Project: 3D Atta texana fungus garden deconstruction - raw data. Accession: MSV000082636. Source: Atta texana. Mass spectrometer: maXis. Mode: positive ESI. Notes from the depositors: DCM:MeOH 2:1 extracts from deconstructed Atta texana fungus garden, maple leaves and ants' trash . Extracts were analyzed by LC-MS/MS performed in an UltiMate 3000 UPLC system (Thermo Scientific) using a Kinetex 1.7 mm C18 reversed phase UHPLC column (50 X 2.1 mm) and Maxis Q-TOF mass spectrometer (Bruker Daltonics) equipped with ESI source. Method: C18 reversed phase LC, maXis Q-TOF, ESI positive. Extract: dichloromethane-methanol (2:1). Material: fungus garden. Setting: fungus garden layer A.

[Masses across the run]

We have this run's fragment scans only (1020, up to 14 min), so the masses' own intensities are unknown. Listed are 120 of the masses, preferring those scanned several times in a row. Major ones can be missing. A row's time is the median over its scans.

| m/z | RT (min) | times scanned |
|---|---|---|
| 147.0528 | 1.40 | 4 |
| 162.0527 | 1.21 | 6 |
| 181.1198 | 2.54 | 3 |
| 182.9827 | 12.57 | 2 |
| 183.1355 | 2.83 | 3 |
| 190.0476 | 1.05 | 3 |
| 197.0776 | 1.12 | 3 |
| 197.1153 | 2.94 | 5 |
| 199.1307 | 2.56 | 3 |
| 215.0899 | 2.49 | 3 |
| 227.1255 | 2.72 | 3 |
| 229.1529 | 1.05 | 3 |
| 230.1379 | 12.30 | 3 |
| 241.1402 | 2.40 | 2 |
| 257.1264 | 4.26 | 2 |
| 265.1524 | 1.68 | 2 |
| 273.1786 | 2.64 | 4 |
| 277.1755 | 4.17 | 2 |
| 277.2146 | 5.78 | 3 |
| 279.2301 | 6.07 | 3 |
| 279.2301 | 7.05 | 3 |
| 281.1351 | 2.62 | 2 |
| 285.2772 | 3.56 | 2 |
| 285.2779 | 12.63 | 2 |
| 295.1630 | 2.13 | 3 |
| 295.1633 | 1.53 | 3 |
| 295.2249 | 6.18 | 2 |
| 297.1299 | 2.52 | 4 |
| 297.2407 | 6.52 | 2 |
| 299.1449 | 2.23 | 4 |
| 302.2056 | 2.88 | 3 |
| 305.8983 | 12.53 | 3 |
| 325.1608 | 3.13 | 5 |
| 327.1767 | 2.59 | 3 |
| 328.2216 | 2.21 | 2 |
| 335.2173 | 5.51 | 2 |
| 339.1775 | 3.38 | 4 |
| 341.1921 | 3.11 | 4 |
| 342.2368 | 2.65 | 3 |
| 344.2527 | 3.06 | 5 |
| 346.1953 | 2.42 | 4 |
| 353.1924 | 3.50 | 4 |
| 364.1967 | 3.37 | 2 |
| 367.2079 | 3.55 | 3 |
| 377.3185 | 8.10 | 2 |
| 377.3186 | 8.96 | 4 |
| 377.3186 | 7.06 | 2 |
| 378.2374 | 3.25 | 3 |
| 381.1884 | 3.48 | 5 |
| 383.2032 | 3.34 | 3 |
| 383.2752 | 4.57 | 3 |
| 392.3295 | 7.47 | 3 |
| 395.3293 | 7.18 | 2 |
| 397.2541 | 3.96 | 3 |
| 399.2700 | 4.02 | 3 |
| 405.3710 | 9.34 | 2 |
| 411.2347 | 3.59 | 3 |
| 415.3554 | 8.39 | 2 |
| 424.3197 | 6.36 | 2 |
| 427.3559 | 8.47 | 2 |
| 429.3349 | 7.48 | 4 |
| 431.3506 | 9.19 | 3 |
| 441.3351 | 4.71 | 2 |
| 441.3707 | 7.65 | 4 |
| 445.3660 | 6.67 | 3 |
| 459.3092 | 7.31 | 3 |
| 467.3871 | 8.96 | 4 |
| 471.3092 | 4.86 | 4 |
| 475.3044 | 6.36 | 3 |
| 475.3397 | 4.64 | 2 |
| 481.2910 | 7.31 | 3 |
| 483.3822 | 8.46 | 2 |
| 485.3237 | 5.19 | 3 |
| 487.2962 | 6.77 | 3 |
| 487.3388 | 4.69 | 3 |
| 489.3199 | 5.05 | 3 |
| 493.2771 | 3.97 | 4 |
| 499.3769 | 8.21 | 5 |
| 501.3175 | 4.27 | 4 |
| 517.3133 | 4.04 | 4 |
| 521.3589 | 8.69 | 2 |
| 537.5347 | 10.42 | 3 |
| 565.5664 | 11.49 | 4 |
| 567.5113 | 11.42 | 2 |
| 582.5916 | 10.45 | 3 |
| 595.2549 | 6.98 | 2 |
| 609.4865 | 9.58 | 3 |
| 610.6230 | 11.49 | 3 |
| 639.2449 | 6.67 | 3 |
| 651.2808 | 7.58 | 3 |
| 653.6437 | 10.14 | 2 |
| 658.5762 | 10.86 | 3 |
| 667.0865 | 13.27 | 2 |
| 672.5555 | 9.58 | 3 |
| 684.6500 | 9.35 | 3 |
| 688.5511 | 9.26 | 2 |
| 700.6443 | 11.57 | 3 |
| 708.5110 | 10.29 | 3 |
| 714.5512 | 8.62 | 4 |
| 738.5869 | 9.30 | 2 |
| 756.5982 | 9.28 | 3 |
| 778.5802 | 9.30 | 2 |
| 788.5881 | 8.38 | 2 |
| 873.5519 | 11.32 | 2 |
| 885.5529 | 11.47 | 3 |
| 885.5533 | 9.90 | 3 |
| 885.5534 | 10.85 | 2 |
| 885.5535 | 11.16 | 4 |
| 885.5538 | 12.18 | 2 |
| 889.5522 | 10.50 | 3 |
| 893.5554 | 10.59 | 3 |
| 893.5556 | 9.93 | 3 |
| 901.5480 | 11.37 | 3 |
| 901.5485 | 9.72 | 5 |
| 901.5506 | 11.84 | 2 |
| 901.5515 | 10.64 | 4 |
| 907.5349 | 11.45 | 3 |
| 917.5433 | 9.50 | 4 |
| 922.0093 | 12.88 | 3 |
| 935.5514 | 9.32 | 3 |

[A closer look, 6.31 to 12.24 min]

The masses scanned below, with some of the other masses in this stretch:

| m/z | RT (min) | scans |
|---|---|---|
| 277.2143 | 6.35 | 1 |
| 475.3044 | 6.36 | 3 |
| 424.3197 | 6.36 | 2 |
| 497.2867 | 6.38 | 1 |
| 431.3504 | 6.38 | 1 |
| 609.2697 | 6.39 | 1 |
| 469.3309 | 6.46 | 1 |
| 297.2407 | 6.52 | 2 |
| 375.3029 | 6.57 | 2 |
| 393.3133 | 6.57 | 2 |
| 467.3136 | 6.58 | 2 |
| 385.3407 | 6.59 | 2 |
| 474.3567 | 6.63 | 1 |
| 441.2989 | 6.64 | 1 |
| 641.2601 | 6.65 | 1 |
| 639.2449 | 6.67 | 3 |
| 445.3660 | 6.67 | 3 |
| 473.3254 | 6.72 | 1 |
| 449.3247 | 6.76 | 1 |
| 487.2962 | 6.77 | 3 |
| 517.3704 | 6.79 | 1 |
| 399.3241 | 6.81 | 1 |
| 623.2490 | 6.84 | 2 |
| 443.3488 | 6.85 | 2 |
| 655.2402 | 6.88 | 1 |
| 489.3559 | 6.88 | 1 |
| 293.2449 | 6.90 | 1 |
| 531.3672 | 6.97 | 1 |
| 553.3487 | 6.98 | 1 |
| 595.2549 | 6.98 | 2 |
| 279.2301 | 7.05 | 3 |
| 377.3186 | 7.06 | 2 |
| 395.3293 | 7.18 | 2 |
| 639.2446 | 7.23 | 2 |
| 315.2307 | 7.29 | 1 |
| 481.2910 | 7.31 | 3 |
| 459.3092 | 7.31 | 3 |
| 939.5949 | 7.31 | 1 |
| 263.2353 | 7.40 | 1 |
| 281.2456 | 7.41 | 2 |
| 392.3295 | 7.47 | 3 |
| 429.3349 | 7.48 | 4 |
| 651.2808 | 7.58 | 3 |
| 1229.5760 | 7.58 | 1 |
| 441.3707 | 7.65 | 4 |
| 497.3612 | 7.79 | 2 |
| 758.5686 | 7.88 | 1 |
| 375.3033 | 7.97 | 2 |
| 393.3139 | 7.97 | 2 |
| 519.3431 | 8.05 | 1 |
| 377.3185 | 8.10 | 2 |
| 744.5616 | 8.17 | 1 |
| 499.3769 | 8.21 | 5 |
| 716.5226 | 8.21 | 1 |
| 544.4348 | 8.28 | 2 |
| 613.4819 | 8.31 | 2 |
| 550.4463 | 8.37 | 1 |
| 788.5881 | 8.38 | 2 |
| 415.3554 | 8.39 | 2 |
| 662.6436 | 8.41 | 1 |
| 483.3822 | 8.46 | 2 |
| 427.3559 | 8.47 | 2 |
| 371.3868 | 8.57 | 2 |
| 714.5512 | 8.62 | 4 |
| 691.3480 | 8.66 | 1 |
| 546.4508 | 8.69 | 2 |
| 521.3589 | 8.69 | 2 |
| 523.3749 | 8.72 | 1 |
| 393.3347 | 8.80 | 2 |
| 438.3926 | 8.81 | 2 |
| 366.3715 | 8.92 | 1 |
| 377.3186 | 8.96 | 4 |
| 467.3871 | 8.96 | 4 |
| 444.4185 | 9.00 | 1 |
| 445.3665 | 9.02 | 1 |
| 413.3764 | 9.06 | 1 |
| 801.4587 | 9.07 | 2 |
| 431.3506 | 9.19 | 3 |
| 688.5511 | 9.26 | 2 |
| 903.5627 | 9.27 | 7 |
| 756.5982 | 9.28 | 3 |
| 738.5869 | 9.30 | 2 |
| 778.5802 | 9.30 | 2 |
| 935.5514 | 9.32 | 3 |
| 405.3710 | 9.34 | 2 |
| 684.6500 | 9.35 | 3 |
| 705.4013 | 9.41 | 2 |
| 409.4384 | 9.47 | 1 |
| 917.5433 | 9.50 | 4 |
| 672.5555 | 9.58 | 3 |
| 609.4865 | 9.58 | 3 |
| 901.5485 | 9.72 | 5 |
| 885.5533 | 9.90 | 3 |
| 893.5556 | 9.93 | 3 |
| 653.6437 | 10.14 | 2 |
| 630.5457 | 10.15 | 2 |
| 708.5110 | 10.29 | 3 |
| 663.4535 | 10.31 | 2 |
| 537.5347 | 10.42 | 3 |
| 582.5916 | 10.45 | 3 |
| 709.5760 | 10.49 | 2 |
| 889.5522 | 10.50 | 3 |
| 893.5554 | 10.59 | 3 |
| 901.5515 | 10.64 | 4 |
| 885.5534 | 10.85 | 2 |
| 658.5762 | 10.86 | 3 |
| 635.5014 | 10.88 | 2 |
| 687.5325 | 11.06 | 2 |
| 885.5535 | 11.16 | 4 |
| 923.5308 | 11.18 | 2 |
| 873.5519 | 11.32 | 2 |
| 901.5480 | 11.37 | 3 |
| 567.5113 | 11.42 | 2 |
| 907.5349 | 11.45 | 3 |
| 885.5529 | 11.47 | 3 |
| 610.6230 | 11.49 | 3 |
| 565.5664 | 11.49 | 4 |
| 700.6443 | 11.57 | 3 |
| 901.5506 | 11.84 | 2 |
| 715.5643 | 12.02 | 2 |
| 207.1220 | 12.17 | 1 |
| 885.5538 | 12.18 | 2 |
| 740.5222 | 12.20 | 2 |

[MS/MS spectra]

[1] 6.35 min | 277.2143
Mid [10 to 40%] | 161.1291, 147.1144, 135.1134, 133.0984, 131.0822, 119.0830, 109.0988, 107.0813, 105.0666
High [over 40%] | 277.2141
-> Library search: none. No confident formula.

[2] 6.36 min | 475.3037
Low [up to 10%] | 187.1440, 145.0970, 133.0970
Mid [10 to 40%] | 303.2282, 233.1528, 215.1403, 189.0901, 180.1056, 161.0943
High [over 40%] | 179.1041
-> Tentative composition C28H43O6+. A better scan would help confirm this. Much of the strong signal is not assigned to this ion.

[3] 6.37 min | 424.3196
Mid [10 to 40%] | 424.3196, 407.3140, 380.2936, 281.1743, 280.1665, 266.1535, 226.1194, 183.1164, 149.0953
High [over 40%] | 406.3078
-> Tentative composition C28H42NO2+.

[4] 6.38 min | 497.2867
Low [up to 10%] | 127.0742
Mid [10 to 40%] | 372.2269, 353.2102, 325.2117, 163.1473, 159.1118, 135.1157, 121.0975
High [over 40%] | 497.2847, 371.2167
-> Tentative composition C28H42NaO6+. A better scan would help confirm this.

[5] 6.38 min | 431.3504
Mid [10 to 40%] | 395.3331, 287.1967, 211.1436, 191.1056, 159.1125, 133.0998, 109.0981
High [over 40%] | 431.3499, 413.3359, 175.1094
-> Ion formula C28H47O3+; adduct and structure open. Much of the strong signal is not assigned to this ion.

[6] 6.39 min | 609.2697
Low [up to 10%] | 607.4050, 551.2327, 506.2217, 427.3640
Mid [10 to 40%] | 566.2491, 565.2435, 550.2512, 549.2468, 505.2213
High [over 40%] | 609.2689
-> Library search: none. No confident formula. Precursor loses C2H4O2 to 549.2468.

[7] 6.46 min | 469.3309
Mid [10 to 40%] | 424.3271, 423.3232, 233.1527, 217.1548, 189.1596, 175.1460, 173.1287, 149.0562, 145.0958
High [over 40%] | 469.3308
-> Ion formula C30H45O4+; adduct and structure open.

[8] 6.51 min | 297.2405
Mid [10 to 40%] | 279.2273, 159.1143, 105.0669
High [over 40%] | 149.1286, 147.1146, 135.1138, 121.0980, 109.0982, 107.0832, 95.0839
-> Tentative composition C18H33O3+. A better scan would help confirm this. Much of the strong signal is not assigned to this ion.

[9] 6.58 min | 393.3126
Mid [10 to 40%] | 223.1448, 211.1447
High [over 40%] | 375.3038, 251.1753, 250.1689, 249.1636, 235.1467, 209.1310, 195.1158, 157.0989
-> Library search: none. No confident formula.

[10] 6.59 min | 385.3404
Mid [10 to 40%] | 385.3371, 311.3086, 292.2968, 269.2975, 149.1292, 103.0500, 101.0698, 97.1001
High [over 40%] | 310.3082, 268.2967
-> Tentative composition C22H45N2O3+. A better scan would help confirm this.

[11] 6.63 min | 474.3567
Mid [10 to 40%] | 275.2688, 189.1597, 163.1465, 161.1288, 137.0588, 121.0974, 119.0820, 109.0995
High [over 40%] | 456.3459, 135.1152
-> Ion formula C29H48NO4+; adduct and structure open. A better scan would help confirm this. Much of the strong signal is not assigned to this ion.

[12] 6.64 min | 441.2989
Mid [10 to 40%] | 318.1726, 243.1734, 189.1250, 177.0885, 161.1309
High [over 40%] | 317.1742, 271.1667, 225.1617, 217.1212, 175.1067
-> Ion C28H41O4+, likely [M+H]+ of C28H40O4; structure open.

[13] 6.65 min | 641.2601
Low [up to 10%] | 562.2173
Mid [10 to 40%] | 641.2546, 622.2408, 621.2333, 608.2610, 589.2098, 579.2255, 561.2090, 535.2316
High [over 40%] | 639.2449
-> Tentative composition C35H37N4O8+.

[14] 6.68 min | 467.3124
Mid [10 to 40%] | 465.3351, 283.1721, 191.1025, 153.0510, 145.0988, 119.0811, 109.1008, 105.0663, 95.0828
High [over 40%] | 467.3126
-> Tentative composition C28H44NaO4+.

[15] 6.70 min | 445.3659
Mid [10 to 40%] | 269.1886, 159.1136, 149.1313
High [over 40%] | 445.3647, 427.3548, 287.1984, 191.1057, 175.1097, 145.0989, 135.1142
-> Ion formula C29H49O3+; adduct and structure open. A better scan would help confirm this. Much of the strong signal is not assigned to this ion.

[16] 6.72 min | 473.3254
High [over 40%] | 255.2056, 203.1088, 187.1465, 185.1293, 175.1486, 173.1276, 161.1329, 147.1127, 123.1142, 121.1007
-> Ion formula C29H45O5+; adduct and structure open. Much of the strong signal is not assigned to this ion.

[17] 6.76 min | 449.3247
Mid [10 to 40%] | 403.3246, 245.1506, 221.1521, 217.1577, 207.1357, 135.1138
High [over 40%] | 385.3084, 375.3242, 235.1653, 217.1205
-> Tentative composition C27H45O5+. A better scan would help confirm this. Much of the strong signal is not assigned to this ion.

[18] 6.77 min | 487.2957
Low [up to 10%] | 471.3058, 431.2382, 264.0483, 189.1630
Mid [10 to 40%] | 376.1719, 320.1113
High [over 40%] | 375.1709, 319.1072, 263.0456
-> Tentative composition C29H44O4P+. A better scan would help confirm this. Confidence 0.83.
Peak formulas, by exact mass: 375.1709 C21H28O4P+; 263.0456 C13H12O4P+; 189.1630 C14H21+

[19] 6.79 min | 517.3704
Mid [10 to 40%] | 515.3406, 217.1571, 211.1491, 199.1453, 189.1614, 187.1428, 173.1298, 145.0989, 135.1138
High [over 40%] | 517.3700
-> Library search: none. No confident formula.

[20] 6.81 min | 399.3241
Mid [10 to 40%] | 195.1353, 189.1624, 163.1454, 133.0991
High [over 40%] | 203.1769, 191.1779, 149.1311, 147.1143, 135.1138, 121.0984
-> Tentative composition C27H43O2+. A better scan would help confirm this. Much of the strong signal is not assigned to this ion.

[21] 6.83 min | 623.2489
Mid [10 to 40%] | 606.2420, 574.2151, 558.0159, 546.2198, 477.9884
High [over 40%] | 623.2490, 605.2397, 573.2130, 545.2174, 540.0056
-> Ion C35H35N4O7+, likely [M+H]+ of C35H34N4O7; structure open.

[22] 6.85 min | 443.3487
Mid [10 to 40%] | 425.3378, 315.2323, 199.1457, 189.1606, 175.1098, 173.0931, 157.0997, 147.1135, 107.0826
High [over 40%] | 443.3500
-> Tentative composition C29H47O3+. A better scan would help confirm this. Much of the strong signal is not assigned to this ion.

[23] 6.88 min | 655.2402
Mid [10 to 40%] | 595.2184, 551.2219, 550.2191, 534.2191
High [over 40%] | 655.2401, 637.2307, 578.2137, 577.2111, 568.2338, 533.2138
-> Tentative composition C35H35N4O9+. Confidence 0.51.
Peak formulas, by exact mass: 655.2401 C35H35N4O9+ precursor; 637.2307 C35H33N4O8+ (H2O lost); 595.2184 C33H31N4O7+ (C2H4O2 lost); 578.2137 C30H32N3O9+ (C5H3N lost); 568.2338 C34H34NO7+ (CHN3O2 lost); 533.2138 C31H33O8+

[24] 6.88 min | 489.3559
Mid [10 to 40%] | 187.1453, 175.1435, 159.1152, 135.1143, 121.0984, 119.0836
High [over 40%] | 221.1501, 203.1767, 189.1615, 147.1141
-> Ion formula C30H49O5+; adduct and structure open. Much of the strong signal is not assigned to this ion.

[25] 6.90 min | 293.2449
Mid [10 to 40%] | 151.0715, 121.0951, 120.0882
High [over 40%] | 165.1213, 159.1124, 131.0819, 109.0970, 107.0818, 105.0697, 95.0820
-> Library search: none. No confident formula.

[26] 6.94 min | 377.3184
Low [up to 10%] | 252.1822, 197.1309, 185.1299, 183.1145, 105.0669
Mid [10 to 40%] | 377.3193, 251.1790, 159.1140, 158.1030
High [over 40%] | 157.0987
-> Tentative composition C28H41+. A better scan would help confirm this. Much of the strong signal is not assigned to this ion.

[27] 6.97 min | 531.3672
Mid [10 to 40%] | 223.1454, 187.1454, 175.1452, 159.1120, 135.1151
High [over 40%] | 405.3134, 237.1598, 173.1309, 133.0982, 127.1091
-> Tentative composition C32H51O6+. A better scan would help confirm this. Much of the strong signal is not assigned to this ion.

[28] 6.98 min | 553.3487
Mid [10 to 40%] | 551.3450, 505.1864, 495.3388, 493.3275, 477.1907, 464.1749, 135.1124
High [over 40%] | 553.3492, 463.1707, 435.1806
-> Tentative composition C32H50NaO6+. Much of the strong signal is not assigned to this ion.

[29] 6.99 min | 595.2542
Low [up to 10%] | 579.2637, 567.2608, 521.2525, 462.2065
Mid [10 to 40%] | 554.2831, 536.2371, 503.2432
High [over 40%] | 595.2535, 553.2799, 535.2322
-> Ion C34H35N4O6+, likely [M+H]+ of C34H34N4O6; structure open.

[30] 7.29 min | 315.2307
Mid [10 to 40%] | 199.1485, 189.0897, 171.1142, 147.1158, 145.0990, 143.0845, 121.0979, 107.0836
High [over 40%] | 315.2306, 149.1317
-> Ion formula C21H31O2+; adduct and structure open. Possibly formed in the source.

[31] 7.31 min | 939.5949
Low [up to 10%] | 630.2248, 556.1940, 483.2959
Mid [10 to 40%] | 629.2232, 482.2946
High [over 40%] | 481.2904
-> Ion C56H84NaO10+, likely [2M+Na]+ of C28H42O5; structure open. Confidence 0.78. Class: Prenol lipids. This ion alone may not settle the call.

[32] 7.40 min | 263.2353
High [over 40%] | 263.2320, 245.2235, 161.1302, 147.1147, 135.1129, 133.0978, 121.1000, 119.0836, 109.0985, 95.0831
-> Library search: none. No confident formula.

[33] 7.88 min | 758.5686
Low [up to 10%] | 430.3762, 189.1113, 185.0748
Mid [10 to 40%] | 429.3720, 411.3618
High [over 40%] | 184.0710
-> Ion formula C42H81NO8P+; adduct and structure open.

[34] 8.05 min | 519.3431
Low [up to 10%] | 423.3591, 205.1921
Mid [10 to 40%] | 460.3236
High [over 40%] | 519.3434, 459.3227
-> Ion formula C32H48NaO4+; adduct and structure open. This ion alone may not settle the call. Confidence 0.93.
Peak formulas, by exact mass: 519.3434 C32H48NaO4+ precursor; 459.3227 C30H44NaO2+ (C2H4O2 lost)

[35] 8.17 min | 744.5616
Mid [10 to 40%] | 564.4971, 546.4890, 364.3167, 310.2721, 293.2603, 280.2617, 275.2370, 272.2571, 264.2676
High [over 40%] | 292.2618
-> Ion formula C41H78NO10+; adduct and structure open. Confidence 0.96. Class: Sphingolipids.
Peak formulas, by exact mass: 564.4971 C35H66NO4+; 546.4890 C35H64NO3+; 292.2618 C19H34NO+; 275.2370 C19H31O+; 272.2571 C16H34NO2+; 264.2676 C18H34N+

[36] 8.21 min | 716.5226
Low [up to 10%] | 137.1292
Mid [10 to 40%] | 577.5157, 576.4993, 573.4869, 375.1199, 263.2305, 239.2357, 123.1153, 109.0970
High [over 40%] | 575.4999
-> Ion formula C39H75NO8P+; adduct and structure open. Confidence 1.00. Class: Glycerophospholipids.
Peak formulas, by exact mass: 577.5157 C37H69O4+; 576.4993 C36H66NO4+; 575.4999 C37H67O4+; 573.4869 C37H65O4+; 375.1199 C16H24O8P+; 239.2357 C16H31O+

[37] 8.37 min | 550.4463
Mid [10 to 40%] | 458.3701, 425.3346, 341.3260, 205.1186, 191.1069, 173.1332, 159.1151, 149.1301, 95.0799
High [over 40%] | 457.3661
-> Tentative composition C33H60NO5+.

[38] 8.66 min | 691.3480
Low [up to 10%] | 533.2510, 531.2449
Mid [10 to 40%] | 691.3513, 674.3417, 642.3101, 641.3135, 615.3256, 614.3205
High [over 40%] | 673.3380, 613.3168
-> Tentative composition C41H47N4O6+. Confidence 0.64.
Peak formulas, by exact mass: 691.3513 C41H47N4O6+ precursor; 673.3380 C41H45N4O5+ (H2O lost); 641.3135 C40H41N4O4+; 613.3168 C39H41N4O3+ (C2H6O3 lost); 531.2449 C38H31N2O+

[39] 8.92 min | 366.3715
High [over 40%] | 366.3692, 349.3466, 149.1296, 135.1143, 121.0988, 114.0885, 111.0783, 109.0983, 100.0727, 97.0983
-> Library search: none. No confident formula.

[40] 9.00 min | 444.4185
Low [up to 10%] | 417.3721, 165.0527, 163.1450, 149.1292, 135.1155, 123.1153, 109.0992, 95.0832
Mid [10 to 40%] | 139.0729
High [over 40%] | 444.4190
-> Tentative composition C30H54NO+. A better scan would help confirm this.

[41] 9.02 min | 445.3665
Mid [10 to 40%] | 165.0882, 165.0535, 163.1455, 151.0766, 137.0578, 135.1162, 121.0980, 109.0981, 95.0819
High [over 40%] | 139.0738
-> Tentative composition C29H49O3+. A better scan would help confirm this. Much of the strong signal is not assigned to this ion.

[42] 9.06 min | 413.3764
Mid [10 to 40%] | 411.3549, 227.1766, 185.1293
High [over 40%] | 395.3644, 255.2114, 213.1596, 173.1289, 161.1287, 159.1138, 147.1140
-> Tentative composition C29H49O+. A better scan would help confirm this. Much of the strong signal is not assigned to this ion.

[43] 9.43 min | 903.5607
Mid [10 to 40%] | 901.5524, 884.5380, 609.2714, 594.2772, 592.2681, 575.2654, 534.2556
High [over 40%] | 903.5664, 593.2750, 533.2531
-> Ion C55H75N4O7+, likely [M+H]+ of C55H74N4O7; structure open. Confidence 0.94. Class: Tetrapyrroles and derivatives.
Peak formulas, by exact mass: 903.5664 C55H75N4O7+ precursor; 609.2714 C35H37N4O6+; 593.2750 C35H37N4O5+; 592.2681 C37H38NO6+; 575.2654 C35H35N4O4+

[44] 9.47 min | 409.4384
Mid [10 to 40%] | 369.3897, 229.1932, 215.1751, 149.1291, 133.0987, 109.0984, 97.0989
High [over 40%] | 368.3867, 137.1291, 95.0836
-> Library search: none. No confident formula.

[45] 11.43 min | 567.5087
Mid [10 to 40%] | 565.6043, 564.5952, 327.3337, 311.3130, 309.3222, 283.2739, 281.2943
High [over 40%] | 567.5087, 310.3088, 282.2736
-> Tentative composition C34H67N2O4+.

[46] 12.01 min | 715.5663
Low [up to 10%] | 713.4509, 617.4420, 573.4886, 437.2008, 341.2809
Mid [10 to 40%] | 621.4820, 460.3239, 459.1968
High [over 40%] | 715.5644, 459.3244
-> Tentative composition C46H76NaO4+. This ion alone may not settle the call. Confidence 0.62.
Peak formulas, by exact mass: 715.5644 C46H76NaO4+ precursor; 621.4820 C39H66NaO4+ (C7H10 lost); 573.4886 C37H65O4+; 459.3244 C30H44NaO2+; 341.2809 C22H38NaO+

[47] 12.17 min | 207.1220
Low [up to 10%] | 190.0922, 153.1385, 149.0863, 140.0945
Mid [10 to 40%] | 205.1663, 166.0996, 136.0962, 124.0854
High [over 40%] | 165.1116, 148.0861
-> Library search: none. No confident formula. Precursor loses C2H2O to 165.1116. Fragments with one fitting formula: 148.0861 C8H10N3+, 136.0962 C5H14NO3+.

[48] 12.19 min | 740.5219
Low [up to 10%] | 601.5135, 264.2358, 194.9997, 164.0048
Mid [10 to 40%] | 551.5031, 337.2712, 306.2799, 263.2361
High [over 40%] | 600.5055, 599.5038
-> [M+H]+ of PE 36:4, C41H74NO8P (rule-based lipid annotation).
Peak formulas, by exact mass: 599.5038 C39H67O4+; 551.5031 C35H67O4+; 306.2799 C20H36NO+; 263.2361 C18H31O+

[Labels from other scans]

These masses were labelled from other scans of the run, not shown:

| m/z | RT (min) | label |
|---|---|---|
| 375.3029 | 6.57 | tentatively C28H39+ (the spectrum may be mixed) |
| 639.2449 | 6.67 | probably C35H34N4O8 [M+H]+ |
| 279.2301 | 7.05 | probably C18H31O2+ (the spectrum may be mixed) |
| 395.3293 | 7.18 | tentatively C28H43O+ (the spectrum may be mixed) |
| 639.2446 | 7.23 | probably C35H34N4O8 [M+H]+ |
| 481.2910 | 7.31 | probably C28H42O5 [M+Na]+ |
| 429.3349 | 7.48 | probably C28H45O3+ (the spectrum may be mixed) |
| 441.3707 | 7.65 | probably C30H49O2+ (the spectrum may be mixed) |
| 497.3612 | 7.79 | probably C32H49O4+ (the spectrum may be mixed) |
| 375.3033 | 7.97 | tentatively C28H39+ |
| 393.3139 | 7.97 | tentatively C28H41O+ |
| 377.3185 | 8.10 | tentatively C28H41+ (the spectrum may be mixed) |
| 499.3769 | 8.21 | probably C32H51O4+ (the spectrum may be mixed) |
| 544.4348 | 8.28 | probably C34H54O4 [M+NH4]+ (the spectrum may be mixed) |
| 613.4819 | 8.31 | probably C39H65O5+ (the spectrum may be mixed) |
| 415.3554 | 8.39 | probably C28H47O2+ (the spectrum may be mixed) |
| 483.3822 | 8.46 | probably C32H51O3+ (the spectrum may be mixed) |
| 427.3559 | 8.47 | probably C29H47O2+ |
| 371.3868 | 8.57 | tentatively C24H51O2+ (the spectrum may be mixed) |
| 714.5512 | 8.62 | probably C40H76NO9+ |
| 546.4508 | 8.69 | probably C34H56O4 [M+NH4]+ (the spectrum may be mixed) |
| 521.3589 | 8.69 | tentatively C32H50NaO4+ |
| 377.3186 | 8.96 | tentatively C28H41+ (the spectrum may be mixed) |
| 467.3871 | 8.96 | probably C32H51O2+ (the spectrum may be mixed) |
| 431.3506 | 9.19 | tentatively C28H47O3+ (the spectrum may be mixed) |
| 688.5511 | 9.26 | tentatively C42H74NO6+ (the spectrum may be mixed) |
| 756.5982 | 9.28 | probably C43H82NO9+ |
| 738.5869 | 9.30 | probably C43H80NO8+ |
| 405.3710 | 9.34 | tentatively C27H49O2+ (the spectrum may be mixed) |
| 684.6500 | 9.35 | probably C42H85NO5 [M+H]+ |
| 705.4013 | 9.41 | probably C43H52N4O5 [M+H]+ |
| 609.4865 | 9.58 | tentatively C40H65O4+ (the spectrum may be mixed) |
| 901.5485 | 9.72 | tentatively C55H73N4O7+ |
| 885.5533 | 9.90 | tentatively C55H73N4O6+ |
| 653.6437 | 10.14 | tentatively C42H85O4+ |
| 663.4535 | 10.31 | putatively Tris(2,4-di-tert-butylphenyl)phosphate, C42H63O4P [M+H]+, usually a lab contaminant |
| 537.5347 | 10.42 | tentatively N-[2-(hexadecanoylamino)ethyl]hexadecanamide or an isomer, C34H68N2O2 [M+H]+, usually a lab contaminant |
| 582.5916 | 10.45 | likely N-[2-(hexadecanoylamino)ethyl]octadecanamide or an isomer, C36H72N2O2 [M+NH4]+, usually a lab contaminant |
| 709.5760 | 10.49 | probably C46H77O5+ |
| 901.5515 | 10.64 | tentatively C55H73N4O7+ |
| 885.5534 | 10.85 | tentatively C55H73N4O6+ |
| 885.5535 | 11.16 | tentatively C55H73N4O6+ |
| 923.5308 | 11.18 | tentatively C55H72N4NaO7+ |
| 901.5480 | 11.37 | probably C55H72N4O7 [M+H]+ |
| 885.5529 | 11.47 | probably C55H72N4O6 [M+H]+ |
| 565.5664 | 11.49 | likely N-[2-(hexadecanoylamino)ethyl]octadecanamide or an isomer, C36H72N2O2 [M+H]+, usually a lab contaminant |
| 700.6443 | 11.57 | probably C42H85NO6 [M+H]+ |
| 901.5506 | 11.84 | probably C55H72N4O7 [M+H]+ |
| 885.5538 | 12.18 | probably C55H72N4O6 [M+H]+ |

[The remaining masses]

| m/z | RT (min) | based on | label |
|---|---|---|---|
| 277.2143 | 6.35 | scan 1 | unknown |
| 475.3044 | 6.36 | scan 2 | tentatively C28H43O6+ (the spectrum may be mixed) |
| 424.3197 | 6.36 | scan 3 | tentatively C28H42NO2+ |
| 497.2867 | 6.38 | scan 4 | tentatively C28H42NaO6+ |
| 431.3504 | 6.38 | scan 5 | probably C28H47O3+ (the spectrum may be mixed) |
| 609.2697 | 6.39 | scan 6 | unknown |
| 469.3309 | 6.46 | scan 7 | probably C30H45O4+ |
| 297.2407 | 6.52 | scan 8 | tentatively C18H33O3+ (the spectrum may be mixed) |
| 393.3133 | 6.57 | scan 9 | unknown |
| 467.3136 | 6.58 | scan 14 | tentatively C28H44NaO4+ |
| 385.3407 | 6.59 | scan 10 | tentatively C22H45N2O3+ |
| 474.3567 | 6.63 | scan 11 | probably C29H48NO4+ (the spectrum may be mixed) |
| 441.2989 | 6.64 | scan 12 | probably C28H40O4 [M+H]+ |
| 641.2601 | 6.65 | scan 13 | tentatively C35H37N4O8+ |
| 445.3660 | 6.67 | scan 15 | probably C29H49O3+ (the spectrum may be mixed) |
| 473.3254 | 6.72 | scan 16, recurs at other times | probably C29H45O5+ (the spectrum may be mixed) (perhaps background, or a peak's tail) |
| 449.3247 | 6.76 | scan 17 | tentatively C27H45O5+ (the spectrum may be mixed) |
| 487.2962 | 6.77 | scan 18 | tentatively C29H44O4P+ |
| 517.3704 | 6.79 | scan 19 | unknown |
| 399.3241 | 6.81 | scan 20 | tentatively C27H43O2+ (the spectrum may be mixed) |
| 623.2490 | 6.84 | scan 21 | probably C35H34N4O7 [M+H]+ |
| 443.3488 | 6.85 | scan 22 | tentatively C29H47O3+ (the spectrum may be mixed) |
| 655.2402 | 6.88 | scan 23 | tentatively C35H35N4O9+ |
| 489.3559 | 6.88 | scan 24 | probably C30H49O5+ (the spectrum may be mixed) |
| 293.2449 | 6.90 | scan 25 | unknown |
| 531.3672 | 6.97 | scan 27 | tentatively C32H51O6+ (the spectrum may be mixed) |
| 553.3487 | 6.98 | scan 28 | tentatively C32H50NaO6+ (the spectrum may be mixed) |
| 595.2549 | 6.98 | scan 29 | probably C34H34N4O6 [M+H]+ |
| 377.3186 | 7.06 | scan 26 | tentatively C28H41+ (the spectrum may be mixed) |
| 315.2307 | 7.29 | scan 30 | probably C21H31O2+ |
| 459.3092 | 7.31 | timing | probably [M+H]+ of the molecule that gives 481.2910 (C28H42O5) |
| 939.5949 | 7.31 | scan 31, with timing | probably [2M+Na]+ of the molecule that gives 481.2910 (C28H42O5) |
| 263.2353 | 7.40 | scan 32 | unknown |
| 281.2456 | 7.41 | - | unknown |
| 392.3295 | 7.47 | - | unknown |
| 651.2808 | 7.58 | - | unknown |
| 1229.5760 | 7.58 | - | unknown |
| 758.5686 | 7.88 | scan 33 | probably C42H81NO8P+ |
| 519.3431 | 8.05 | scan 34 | probably C32H48NaO4+ |
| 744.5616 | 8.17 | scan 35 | C41H78NO10+ |
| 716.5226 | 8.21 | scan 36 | C39H75NO8P+ |
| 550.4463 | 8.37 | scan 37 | tentatively C33H60NO5+ |
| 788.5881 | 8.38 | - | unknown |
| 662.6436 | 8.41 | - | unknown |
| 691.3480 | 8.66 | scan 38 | tentatively C41H47N4O6+ |
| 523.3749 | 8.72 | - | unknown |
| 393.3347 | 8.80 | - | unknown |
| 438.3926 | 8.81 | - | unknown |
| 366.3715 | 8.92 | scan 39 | unknown |
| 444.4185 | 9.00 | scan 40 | tentatively C30H54NO+ |
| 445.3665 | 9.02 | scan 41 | tentatively C29H49O3+ (the spectrum may be mixed) |
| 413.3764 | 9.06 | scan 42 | tentatively C29H49O+ (the spectrum may be mixed) |
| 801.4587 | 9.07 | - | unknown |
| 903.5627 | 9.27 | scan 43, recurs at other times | probably C55H74N4O7 [M+H]+ (perhaps background, or a peak's tail) |
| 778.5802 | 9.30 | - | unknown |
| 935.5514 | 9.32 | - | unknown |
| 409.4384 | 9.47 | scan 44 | unknown |
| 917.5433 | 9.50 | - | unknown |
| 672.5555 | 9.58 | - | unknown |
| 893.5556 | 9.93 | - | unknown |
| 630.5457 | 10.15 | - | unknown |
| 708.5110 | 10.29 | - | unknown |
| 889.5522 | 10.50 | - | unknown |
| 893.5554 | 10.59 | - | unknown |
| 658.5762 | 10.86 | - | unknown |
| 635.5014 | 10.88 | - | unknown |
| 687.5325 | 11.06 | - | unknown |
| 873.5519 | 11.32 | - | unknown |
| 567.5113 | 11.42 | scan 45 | tentatively C34H67N2O4+ |
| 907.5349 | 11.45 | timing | probably [M+Na]+ of the molecule that gives 885.5529 (C55H72N4O6) |
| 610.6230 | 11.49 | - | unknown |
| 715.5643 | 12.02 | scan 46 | tentatively C46H76NaO4+ |
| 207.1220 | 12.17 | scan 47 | unknown |
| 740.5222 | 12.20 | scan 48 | PE 36:4, C41H74NO8P [M+H]+ |

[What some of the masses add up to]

- At 7.31 min, 3 masses probably come from one molecule, C28H42O5: 481.2910 [M+Na]+, 459.3092 [M+H]+ and 939.5949 [2M+Na]+.
- At 11.47 min, 2 masses probably come from one molecule, C55H72N4O6: 885.5529 [M+H]+ and 907.5349 [M+Na]+.